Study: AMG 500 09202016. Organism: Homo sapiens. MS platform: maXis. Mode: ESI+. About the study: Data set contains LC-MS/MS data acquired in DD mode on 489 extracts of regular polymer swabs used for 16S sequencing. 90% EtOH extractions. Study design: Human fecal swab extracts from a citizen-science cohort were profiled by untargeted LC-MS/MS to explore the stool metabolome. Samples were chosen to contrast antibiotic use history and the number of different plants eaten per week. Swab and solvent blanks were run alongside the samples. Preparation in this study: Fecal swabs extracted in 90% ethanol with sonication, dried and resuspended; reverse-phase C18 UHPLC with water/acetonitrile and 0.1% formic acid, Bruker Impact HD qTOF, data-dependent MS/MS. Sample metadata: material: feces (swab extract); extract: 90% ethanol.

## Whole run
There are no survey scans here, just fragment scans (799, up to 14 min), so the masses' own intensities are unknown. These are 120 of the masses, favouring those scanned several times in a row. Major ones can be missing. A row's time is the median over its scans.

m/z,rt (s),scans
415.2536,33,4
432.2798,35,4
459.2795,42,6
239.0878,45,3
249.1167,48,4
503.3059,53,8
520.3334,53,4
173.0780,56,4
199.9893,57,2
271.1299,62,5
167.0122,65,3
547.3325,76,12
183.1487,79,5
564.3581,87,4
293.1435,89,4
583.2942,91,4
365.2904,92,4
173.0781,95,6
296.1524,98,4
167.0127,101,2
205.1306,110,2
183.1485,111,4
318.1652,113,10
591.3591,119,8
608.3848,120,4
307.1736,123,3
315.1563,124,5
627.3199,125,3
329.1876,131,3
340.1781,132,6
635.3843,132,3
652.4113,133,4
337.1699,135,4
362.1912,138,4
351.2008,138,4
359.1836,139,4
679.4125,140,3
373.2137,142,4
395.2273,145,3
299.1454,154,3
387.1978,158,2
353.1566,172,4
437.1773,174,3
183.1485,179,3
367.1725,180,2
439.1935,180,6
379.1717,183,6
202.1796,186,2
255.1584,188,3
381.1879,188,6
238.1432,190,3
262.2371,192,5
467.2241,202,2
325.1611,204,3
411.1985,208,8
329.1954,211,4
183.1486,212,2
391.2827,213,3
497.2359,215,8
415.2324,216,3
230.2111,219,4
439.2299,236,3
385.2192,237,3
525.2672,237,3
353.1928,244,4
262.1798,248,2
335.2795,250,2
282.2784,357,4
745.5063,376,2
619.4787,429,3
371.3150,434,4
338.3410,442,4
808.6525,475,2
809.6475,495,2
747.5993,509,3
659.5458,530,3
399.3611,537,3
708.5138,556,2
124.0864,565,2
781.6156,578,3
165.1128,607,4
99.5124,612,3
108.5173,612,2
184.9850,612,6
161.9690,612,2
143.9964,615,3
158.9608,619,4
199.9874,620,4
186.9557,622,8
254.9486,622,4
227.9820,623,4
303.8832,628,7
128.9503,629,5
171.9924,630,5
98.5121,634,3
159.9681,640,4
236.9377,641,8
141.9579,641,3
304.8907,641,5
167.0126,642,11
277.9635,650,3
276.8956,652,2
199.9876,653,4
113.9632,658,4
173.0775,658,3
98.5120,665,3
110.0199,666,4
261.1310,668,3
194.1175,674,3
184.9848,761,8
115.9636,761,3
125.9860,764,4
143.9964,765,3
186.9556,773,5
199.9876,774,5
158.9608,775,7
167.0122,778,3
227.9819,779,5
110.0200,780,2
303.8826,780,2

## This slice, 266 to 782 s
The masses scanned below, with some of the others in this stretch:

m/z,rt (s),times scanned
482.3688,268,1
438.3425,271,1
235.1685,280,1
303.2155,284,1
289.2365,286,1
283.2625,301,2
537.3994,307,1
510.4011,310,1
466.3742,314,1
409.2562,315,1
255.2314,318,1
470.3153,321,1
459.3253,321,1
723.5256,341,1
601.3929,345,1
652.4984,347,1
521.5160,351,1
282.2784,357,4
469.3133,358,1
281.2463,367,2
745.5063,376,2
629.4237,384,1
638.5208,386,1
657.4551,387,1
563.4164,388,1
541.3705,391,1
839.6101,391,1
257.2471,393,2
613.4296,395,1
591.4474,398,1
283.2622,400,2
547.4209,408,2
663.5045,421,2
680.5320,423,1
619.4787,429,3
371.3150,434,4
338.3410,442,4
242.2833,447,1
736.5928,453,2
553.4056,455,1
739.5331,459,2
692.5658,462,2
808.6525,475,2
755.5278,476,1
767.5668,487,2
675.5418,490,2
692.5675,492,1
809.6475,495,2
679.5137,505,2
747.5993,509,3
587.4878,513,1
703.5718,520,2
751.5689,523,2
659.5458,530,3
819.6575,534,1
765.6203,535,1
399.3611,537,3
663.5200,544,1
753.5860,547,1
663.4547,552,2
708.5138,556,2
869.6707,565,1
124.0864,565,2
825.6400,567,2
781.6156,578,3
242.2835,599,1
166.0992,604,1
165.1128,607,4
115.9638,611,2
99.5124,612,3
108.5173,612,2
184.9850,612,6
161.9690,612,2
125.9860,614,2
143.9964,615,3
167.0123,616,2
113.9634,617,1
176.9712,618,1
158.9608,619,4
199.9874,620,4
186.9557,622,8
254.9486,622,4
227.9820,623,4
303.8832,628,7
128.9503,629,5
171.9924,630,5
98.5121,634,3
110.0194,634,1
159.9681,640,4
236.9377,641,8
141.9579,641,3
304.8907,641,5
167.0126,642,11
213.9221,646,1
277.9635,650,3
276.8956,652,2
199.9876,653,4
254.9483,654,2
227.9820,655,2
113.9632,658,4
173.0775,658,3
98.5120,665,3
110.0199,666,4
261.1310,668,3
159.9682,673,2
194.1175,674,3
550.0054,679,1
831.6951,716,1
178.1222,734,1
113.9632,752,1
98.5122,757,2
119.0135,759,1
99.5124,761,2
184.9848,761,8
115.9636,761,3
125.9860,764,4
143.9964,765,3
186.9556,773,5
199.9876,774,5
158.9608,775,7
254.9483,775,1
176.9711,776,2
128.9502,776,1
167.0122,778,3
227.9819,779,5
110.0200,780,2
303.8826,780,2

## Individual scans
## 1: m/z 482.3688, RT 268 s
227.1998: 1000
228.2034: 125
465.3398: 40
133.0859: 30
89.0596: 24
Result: Likely CCCCCCCCCCCC(=O)OCCOCCOCCOCCOCCOCCO or a close isomer (C24H48O8, [M+NH4]+). Confidence 0.77. Likely class: Fatty Acyls.

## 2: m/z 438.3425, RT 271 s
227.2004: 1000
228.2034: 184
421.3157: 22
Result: Likely CCCCCCCCCCCC(=O)OCCOCCOCCOCCOCCO or a close isomer (C22H44O7, [M+NH4]+). Confidence 0.75. Likely class: Fatty Acyls.

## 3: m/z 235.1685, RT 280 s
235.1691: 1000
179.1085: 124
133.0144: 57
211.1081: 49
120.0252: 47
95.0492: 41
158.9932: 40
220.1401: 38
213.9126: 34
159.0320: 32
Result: The ion is C15H23O2+. A better scan would help confirm this.

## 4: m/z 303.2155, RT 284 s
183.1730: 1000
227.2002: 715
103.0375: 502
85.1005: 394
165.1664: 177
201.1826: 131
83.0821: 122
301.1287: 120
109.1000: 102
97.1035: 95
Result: Ion formula probably C16H31O5+. A better scan would help confirm this. Confidence 0.69.

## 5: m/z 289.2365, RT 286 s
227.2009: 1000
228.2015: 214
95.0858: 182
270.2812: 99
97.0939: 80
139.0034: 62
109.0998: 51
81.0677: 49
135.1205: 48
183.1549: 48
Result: Ion formula probably C16H33O4+. Another ion of the same compound would help confirm this. Confidence 0.66.

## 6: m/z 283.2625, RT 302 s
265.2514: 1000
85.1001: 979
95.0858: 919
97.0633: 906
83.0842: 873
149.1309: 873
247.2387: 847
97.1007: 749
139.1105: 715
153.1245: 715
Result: Fragments: 265.2514 C18H33O+, 97.1007 C7H13+, 95.0858 C7H11+, 85.1001 C6H13+. The ion is C18H35O2+.

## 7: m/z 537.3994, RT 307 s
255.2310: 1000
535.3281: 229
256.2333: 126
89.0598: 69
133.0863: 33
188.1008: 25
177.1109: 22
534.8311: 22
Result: Tentatively CCCCCCCCCCCCCC(=O)OCCOCCOCCOCCOCCOCCOCCO or a related isomer (C28H56O9, [M+H]+). Confidence 0.67. Likely class: Fatty Acyls.

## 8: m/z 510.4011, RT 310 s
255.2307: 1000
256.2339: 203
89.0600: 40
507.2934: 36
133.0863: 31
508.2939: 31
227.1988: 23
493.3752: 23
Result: Fragment formulas: 255.2307 C16H31O2+, 89.0600 C4H9O2+. Tentatively CCCCCCCCCCCCCC(=O)OCCOCCOCCOCCOCCOCCO or a related isomer (C26H52O8, [M+NH4]+). Confidence 0.59. Likely class: Fatty Acyls.

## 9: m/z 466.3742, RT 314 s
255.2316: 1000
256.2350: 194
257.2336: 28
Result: Tentatively CCCCCCCCCCCCCC(=O)OCCOCCOCCOCCOCCO or a related isomer (C24H48O7, [M+NH4]+). Confidence 0.67. Likely class: Fatty Acyls.

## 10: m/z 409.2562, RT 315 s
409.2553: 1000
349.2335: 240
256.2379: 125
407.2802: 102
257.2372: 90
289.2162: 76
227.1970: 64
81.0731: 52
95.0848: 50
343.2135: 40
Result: Ion formula probably C21H38NaO6+. Confidence 0.53.

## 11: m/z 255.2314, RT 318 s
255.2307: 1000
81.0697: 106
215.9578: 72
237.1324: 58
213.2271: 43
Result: Ion formula probably C16H31O2+.

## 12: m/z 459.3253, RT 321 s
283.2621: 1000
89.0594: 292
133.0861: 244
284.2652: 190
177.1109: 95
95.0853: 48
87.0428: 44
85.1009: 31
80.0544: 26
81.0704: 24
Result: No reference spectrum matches. Formula: undetermined.

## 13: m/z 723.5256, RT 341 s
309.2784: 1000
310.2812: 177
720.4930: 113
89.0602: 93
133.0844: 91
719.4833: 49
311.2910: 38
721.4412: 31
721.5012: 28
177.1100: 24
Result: Ion formula probably C38H75O12+. Another ion of the same compound would help confirm this. Confidence 0.52.

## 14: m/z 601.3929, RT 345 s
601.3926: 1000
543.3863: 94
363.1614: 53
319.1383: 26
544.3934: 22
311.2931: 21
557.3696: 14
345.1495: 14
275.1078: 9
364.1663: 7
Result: Assigned ions: 363.1614 C14H28NaO9+, 345.1495 C14H26NaO8+, 319.1383 C14H23O8+, 311.2931 C20H39O2+. Likely CCCCCCCCCCCCCCCC(=O)OCCOCCOCCOCCOCCOCCOCC(=O)O or a close isomer (C30H58O10, [M+Na]+). Confidence 0.74.

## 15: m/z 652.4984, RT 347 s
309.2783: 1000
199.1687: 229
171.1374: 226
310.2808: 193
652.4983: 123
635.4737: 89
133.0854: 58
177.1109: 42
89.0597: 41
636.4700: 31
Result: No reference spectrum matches. Tentative formulas, best first: C34H70NO10+, score 0.75. Top candidate: [M+NH4]+ of C34H66O10.

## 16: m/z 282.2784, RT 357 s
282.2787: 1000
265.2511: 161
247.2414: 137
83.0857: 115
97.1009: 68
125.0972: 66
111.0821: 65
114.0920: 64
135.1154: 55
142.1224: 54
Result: Fragment formulas: 265.2511 C18H33O+, 247.2414 C18H31+, 142.1224 C8H16NO+, 114.0920 C6H12NO+, 97.1009 C7H13+, 83.0857 C6H11+. Tentatively the lipid FA 18:1 amide (C18H35NO, [M+H]+). Confidence 0.51.

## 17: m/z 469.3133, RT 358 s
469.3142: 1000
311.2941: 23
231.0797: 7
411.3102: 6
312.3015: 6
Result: Tentatively 2-[2-[2-(2-hexadecanoyloxyethoxy)ethoxy]ethoxy]acetic acid, CCCCCCCCCCCCCCCC(=O)OCCOCCOCCOCC(=O)O or a related isomer (C24H46O7, [M+Na]+). Another ion of the same compound would help confirm this. Confidence 0.57.

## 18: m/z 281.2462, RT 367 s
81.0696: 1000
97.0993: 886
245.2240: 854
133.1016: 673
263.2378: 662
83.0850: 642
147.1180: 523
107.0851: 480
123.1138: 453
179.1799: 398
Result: The ion is C18H33O2+. A better scan would help confirm this.

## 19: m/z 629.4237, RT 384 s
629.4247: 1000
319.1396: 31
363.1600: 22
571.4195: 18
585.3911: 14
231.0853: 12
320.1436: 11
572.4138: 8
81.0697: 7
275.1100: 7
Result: Peaks explained: 363.1600 C14H28NaO9+, 319.1396 C14H23O8+, 275.1100 C10H20NaO7+, 231.0853 C10H15O6+, 81.0697 C6H9+. C32H62NaO10+; most likely C32H62O10 as [M+Na]+. No structure assigned. Confidence 0.87.
Ranked candidates for C32H62O10 [M+Na]+:
  CCCCCCCCCCCCCCCCCC(=O)OCCOCCOCCOCCOCCOCCOCC(=O)O, p=0.42
  none of these, p=0.58

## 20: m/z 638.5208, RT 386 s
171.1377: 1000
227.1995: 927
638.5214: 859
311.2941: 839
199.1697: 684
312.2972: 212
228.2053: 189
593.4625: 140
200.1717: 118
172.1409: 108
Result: Assigned product ions: 311.2941 C20H39O2+, 227.1995 C14H27O2+, 199.1697 C12H23O2+, 171.1377 C10H19O2+. Likely CCCCCCCCCCCCCCCCCC(=O)OCCOCCOCCOCCOCCOCCOCCOCC or a close isomer (C34H68O9, [M+NH4]+). Confidence 0.72.

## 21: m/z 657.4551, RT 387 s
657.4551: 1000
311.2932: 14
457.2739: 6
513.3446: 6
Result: C34H66NaO10+; most likely C34H66O10 as [M+Na]+. No structure assigned. Confidence 0.84. Likely class: Fatty Acyls. A better scan would help confirm this.
Ranked candidates for C34H66O10 [M+Na]+:
  CCCCCCCCCCCC(=O)OCCOCCOCCOCCOCCOCCOCCOC(=O)CCCCCCC, p=0.39
  CCCCCCCCCCCC(=O)OCCOCCOCCOCCOCCOCCOCCOC(=O)C(CC)CCCC, p=0.19
  none of these, p=0.42

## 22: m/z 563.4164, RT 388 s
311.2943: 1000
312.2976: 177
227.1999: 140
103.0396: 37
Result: Assigned product ions: 311.2943 C20H39O2+, 227.1999 C14H27O2+. Likely CCCCCCCCCCCCCCCCCC(=O)OCCOCCOCCOCCOCCOCC(=O)O or a close isomer (C30H58O9, [M+H]+). Confidence 0.72. Likely class: Carboxylic acids and derivatives.

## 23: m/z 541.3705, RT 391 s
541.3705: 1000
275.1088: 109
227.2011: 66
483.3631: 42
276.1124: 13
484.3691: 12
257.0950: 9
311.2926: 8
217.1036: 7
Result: Likely CCCCCCCCCCCCCCCCCC(=O)OCCOCCOCCOCCOCC(=O)O or a close isomer (C28H54O8, [M+Na]+). Confidence 0.71.

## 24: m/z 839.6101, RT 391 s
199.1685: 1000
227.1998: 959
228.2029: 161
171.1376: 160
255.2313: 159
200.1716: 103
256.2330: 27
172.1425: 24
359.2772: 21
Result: Ion formula probably C44H87O14+. Another ion of the same compound would help confirm this. Confidence 0.67.

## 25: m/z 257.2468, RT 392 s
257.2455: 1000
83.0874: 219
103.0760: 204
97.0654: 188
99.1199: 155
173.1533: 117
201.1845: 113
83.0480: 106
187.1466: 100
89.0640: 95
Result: Fragments: 201.1845 C12H25O2+, 173.1533 C10H21O2+, 103.0760 C5H11O2+, 97.0654 C6H9O+, 83.0480 C5H7O+. C16H33O2+; most likely C16H32O2 as [M+H]+. No structure assigned.

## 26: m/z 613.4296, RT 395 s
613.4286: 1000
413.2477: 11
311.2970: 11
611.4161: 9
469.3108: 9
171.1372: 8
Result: C32H62NaO9+; most likely C32H62O9 as [M+Na]+. No structure assigned. A better scan would help confirm this. Confidence 0.74.
Ranked candidates for C32H62O9 [M+Na]+:
  CCCCCCCCCCCC(=O)OCCOCCOCCOCCOCCOCCOC(=O)CCCCCCC, p=0.32
  CCCCCCCCCCCC(=O)OCCOCCOCCOCCOCCOCCOC(=O)C(CC)CCCC, p=0.18
  none of these, p=0.50

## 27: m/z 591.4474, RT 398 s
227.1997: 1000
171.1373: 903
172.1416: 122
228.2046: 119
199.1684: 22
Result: Appears at about the same time as scan 26, and the two masses fit one molecule, C32H62O9, as [M+Na]+ there and [M+H]+ here. Peaks explained: 227.1997 C14H27O2+, 171.1373 C10H19O2+. Likely CCCCCCCCCCCC(=O)OCCOCCOCCOCCOCCOCCOC(=O)CCCCCCC or a close isomer (C32H62O9, [M+H]+). Confidence 0.73.

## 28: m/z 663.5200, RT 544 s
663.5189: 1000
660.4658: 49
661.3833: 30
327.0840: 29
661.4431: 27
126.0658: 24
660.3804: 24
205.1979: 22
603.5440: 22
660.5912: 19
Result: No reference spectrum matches. Formula: undetermined.

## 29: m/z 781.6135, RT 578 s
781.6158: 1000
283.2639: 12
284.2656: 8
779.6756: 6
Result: Ion formula probably C44H86NaO9+. A better scan would help confirm this.

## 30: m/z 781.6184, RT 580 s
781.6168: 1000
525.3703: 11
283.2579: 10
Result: Ion formula probably C44H86NaO9+. A better scan would help confirm this.

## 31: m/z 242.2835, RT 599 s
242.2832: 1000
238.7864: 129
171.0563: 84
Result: Ion formula probably C16H36N+. A better scan would help confirm this.

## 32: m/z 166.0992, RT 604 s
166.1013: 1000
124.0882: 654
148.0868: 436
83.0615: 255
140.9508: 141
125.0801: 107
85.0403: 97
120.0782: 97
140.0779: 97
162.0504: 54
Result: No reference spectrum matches. Formula: undetermined. Losses from the precursor: C2H2O to 124.0882.

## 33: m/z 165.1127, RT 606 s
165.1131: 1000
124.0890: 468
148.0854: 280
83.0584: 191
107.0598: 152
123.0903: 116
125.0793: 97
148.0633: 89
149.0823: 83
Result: The ion is C8H13N4+. A better scan would help confirm this.

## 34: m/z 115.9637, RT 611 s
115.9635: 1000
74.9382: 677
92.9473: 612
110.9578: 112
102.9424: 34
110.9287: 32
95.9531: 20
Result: Likely inorganic or metal-containing ion. Confidence 0.80.

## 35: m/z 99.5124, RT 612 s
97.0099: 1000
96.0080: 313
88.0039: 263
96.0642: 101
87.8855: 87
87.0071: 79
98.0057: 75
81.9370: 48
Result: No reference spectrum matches. Formula: undetermined.

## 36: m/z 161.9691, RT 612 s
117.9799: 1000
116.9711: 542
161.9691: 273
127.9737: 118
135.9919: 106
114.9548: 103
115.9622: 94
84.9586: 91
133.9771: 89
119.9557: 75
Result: Likely inorganic or metal-containing ion. Confidence 0.80.

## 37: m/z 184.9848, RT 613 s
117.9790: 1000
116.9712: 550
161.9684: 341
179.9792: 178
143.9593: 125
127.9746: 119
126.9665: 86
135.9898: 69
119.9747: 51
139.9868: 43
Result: Likely inorganic or metal-containing ion. Confidence 0.80.

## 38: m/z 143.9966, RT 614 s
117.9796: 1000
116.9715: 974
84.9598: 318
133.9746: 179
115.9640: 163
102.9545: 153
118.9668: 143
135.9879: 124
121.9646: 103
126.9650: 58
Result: Likely inorganic or metal-containing ion. Confidence 0.80.

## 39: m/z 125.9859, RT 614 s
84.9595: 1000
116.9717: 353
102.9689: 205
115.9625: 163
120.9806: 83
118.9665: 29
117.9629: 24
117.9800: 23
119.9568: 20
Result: Likely inorganic or metal-containing ion. Confidence 0.80.

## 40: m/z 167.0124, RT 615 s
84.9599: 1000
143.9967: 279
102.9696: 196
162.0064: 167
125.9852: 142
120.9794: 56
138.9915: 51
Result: Likely inorganic or metal-containing ion. Confidence 0.80.

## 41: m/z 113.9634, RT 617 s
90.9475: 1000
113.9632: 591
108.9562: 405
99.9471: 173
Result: Reads as iron adduct ion (FeC2H4NO+). A better scan would help confirm this. Confidence 0.94.

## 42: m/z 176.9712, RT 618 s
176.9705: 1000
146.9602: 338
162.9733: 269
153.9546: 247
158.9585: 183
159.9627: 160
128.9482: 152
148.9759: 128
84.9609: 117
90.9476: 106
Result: CH7O6P2+; most likely CH6O6P2 as [M+H]+. No structure assigned.

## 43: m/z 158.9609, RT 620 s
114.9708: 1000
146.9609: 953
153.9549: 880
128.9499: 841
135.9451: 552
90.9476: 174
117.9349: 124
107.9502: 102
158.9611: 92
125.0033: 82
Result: Elutes with scan 42, and together they fit one molecule, CH6O6P2, as [M+H]+ there and [M+H-H2O]+ here. Going by this scan only: Likely inorganic or metal-containing ion. Confidence 0.80.

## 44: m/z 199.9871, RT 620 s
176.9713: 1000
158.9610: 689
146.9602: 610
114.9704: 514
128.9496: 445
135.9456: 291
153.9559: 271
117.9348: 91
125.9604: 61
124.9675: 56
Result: Likely inorganic or metal-containing ion. Confidence 0.80.

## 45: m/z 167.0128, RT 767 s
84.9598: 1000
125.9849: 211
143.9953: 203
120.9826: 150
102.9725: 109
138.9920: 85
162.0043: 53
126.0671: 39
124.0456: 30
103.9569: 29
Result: Likely inorganic or metal-containing ion. Confidence 0.80.

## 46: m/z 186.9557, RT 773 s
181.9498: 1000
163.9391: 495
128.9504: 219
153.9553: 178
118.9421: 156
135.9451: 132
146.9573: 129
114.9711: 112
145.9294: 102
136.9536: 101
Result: Likely inorganic or metal-containing ion. Confidence 0.80.

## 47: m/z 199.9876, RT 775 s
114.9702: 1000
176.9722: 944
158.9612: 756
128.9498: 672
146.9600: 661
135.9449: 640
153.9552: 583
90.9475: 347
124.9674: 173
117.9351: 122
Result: Likely inorganic or metal-containing ion. Confidence 0.80.

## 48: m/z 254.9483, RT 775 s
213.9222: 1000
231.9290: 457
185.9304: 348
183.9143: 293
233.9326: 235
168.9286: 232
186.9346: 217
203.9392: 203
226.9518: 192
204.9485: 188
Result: Likely inorganic or metal-containing ion. Confidence 0.80.

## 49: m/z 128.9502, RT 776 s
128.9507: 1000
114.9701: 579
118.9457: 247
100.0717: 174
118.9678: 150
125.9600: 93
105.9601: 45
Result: Ion formula probably C2H3Cl2O2+. A better scan would help confirm this. Much of the strong signal is not assigned to this ion.

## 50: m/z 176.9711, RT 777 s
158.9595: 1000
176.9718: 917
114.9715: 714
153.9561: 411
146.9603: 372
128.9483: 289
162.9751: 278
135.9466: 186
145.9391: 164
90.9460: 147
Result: Likely inorganic or metal-containing ion. Confidence 0.80.

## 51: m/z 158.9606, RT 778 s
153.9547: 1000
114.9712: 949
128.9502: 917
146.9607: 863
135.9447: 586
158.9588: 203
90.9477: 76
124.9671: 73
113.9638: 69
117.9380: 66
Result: Likely inorganic or metal-containing ion. Confidence 0.80.

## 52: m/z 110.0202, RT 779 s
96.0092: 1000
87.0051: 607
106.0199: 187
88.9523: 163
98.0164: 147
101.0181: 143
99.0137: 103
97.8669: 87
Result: Likely inorganic or metal-containing ion. A better scan would help confirm this. Confidence 0.90.

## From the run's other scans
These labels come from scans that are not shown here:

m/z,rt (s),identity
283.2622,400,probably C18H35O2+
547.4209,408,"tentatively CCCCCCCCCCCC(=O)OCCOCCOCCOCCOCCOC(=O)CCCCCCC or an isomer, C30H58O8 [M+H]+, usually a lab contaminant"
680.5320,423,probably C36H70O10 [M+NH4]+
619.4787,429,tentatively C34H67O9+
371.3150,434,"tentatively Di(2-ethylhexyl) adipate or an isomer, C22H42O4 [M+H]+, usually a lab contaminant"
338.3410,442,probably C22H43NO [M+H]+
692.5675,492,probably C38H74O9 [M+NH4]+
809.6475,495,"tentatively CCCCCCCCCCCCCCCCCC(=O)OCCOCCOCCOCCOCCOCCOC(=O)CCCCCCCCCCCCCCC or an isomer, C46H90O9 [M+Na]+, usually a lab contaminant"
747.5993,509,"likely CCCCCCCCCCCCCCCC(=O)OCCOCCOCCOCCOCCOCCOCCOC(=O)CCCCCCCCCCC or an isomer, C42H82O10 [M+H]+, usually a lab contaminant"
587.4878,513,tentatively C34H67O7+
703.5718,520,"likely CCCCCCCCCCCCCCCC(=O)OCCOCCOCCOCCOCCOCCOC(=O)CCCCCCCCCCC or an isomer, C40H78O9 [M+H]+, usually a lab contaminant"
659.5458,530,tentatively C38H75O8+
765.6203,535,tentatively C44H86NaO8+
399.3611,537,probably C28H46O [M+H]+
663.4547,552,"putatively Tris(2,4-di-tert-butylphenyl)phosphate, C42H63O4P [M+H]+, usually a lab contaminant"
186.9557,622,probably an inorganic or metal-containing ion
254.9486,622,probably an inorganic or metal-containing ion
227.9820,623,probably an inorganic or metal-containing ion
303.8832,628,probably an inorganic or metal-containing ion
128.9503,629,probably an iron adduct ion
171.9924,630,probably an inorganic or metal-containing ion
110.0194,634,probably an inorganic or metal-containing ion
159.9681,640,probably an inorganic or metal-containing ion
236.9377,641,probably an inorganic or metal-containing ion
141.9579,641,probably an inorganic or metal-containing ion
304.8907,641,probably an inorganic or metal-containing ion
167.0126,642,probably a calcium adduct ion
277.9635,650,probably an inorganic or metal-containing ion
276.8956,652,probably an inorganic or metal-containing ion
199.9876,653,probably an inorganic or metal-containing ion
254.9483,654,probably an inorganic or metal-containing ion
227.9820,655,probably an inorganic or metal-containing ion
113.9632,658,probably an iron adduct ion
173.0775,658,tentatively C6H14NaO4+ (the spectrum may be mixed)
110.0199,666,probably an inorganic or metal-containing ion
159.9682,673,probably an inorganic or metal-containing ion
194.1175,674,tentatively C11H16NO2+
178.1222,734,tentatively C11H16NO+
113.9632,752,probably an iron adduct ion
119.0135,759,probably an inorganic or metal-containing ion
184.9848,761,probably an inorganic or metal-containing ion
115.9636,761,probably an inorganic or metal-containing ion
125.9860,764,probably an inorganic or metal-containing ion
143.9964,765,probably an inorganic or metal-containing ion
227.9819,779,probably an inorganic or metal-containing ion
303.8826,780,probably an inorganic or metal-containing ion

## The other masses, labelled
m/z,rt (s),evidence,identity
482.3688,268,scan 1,"likely CCCCCCCCCCCC(=O)OCCOCCOCCOCCOCCOCCO or an isomer, C24H48O8 [M+NH4]+, usually a lab contaminant"
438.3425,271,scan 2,"likely CCCCCCCCCCCC(=O)OCCOCCOCCOCCOCCO or an isomer, C22H44O7 [M+NH4]+, usually a lab contaminant"
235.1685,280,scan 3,probably C15H23O2+
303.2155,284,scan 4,tentatively C16H31O5+
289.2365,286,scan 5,tentatively C16H33O4+
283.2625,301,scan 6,probably C18H35O2+
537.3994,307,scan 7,"tentatively CCCCCCCCCCCCCC(=O)OCCOCCOCCOCCOCCOCCOCCO or an isomer, C28H56O9 [M+H]+, usually a lab contaminant"
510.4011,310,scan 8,"tentatively CCCCCCCCCCCCCC(=O)OCCOCCOCCOCCOCCOCCO or an isomer, C26H52O8 [M+NH4]+, usually a lab contaminant"
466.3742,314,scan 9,"tentatively CCCCCCCCCCCCCC(=O)OCCOCCOCCOCCOCCO or an isomer, C24H48O7 [M+NH4]+, usually a lab contaminant"
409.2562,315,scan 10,tentatively C21H38NaO6+
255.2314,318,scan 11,tentatively C16H31O2+
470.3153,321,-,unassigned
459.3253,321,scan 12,unassigned
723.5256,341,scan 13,tentatively C38H75O12+
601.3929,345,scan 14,"likely CCCCCCCCCCCCCCCC(=O)OCCOCCOCCOCCOCCOCCOCC(=O)O or an isomer, C30H58O10 [M+Na]+, usually a lab contaminant"
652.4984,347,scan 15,unassigned
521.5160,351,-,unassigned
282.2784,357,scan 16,"tentatively FA 18:1 amide, C18H35NO [M+H]+, usually a lab contaminant"
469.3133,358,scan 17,"tentatively 2-[2-[2-(2-hexadecanoyloxyethoxy)ethoxy]ethoxy]acetic acid or an isomer, C24H46O7 [M+Na]+, usually a lab contaminant"
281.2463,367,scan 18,probably C18H33O2+
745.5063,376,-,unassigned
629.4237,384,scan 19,probably C32H62O10 [M+Na]+
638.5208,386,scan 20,"likely CCCCCCCCCCCCCCCCCC(=O)OCCOCCOCCOCCOCCOCCOCCOCC or an isomer, C34H68O9 [M+NH4]+, usually a lab contaminant"
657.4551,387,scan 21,probably C34H66O10 [M+Na]+
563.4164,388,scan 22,"likely CCCCCCCCCCCCCCCCCC(=O)OCCOCCOCCOCCOCCOCC(=O)O or an isomer, C30H58O9 [M+H]+, usually a lab contaminant"
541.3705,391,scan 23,"likely CCCCCCCCCCCCCCCCCC(=O)OCCOCCOCCOCCOCC(=O)O or an isomer, C28H54O8 [M+Na]+, usually a lab contaminant"
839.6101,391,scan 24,tentatively C44H87O14+
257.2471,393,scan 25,probably C16H32O2 [M+H]+
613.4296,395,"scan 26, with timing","probably [M+Na]+ of the molecule that gives 591.4474 (C32H62O9), usually a lab contaminant"
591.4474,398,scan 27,"likely CCCCCCCCCCCC(=O)OCCOCCOCCOCCOCCOCCOC(=O)CCCCCCC or an isomer, C32H62O9 [M+H]+, usually a lab contaminant"
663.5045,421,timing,probably [M+H]+ of the molecule that gives 680.5320 (C36H70O10)
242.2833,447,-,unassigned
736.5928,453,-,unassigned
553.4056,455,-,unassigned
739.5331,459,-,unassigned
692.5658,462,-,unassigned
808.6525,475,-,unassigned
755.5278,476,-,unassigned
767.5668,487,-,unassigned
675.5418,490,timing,probably [M+H]+ of the molecule that gives 692.5675 (C38H74O9)
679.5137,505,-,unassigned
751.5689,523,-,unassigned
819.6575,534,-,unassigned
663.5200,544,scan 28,unassigned
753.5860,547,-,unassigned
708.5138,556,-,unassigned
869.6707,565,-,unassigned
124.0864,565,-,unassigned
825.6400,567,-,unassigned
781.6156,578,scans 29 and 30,tentatively C44H86NaO9+
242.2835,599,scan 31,tentatively C16H36N+
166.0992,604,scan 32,unassigned
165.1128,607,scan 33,probably C8H13N4+
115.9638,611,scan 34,probably an inorganic or metal-containing ion
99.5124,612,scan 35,unassigned
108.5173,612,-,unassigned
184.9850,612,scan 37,probably an inorganic or metal-containing ion
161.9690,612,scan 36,probably an inorganic or metal-containing ion
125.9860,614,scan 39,probably an inorganic or metal-containing ion
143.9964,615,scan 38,probably an inorganic or metal-containing ion
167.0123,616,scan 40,probably an inorganic or metal-containing ion
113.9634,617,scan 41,probably an iron adduct ion
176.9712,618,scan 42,probably CH6O6P2 [M+H]+
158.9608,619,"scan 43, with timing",probably [M+H-H2O]+ of the molecule that gives 176.9712 (CH6O6P2)
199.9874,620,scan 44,probably an inorganic or metal-containing ion
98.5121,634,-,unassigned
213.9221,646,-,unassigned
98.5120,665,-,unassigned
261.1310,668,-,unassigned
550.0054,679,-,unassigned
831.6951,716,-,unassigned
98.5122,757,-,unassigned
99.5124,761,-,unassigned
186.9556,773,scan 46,probably an inorganic or metal-containing ion
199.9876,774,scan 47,probably an inorganic or metal-containing ion
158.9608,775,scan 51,probably an inorganic or metal-containing ion
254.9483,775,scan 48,probably an inorganic or metal-containing ion
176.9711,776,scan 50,probably an inorganic or metal-containing ion
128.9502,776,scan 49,tentatively C2H3Cl2O2+ (the spectrum may be mixed)
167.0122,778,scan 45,probably an inorganic or metal-containing ion
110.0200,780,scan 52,probably an inorganic or metal-containing ion

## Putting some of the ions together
- At 398 s, 2 masses probably come from one molecule, likely CCCCCCCCCCCC(=O)OCCOCCOCCOCCOCCOCCOC(=O)CCCCCCC or an isomer (C32H62O9), usually a lab contaminant: 591.4474 [M+H]+ and 613.4296 [M+Na]+.
- At 423 s, 2 masses probably come from one molecule, C36H70O10: 680.5320 [M+NH4]+ and 663.5045 [M+H]+.
- At 492 s, 2 masses probably come from one molecule, C38H74O9: 692.5675 [M+NH4]+ and 675.5418 [M+H]+.
- At 618 s, 2 masses probably come from one molecule, CH6O6P2: 176.9712 [M+H]+ and 158.9608 [M+H-H2O]+.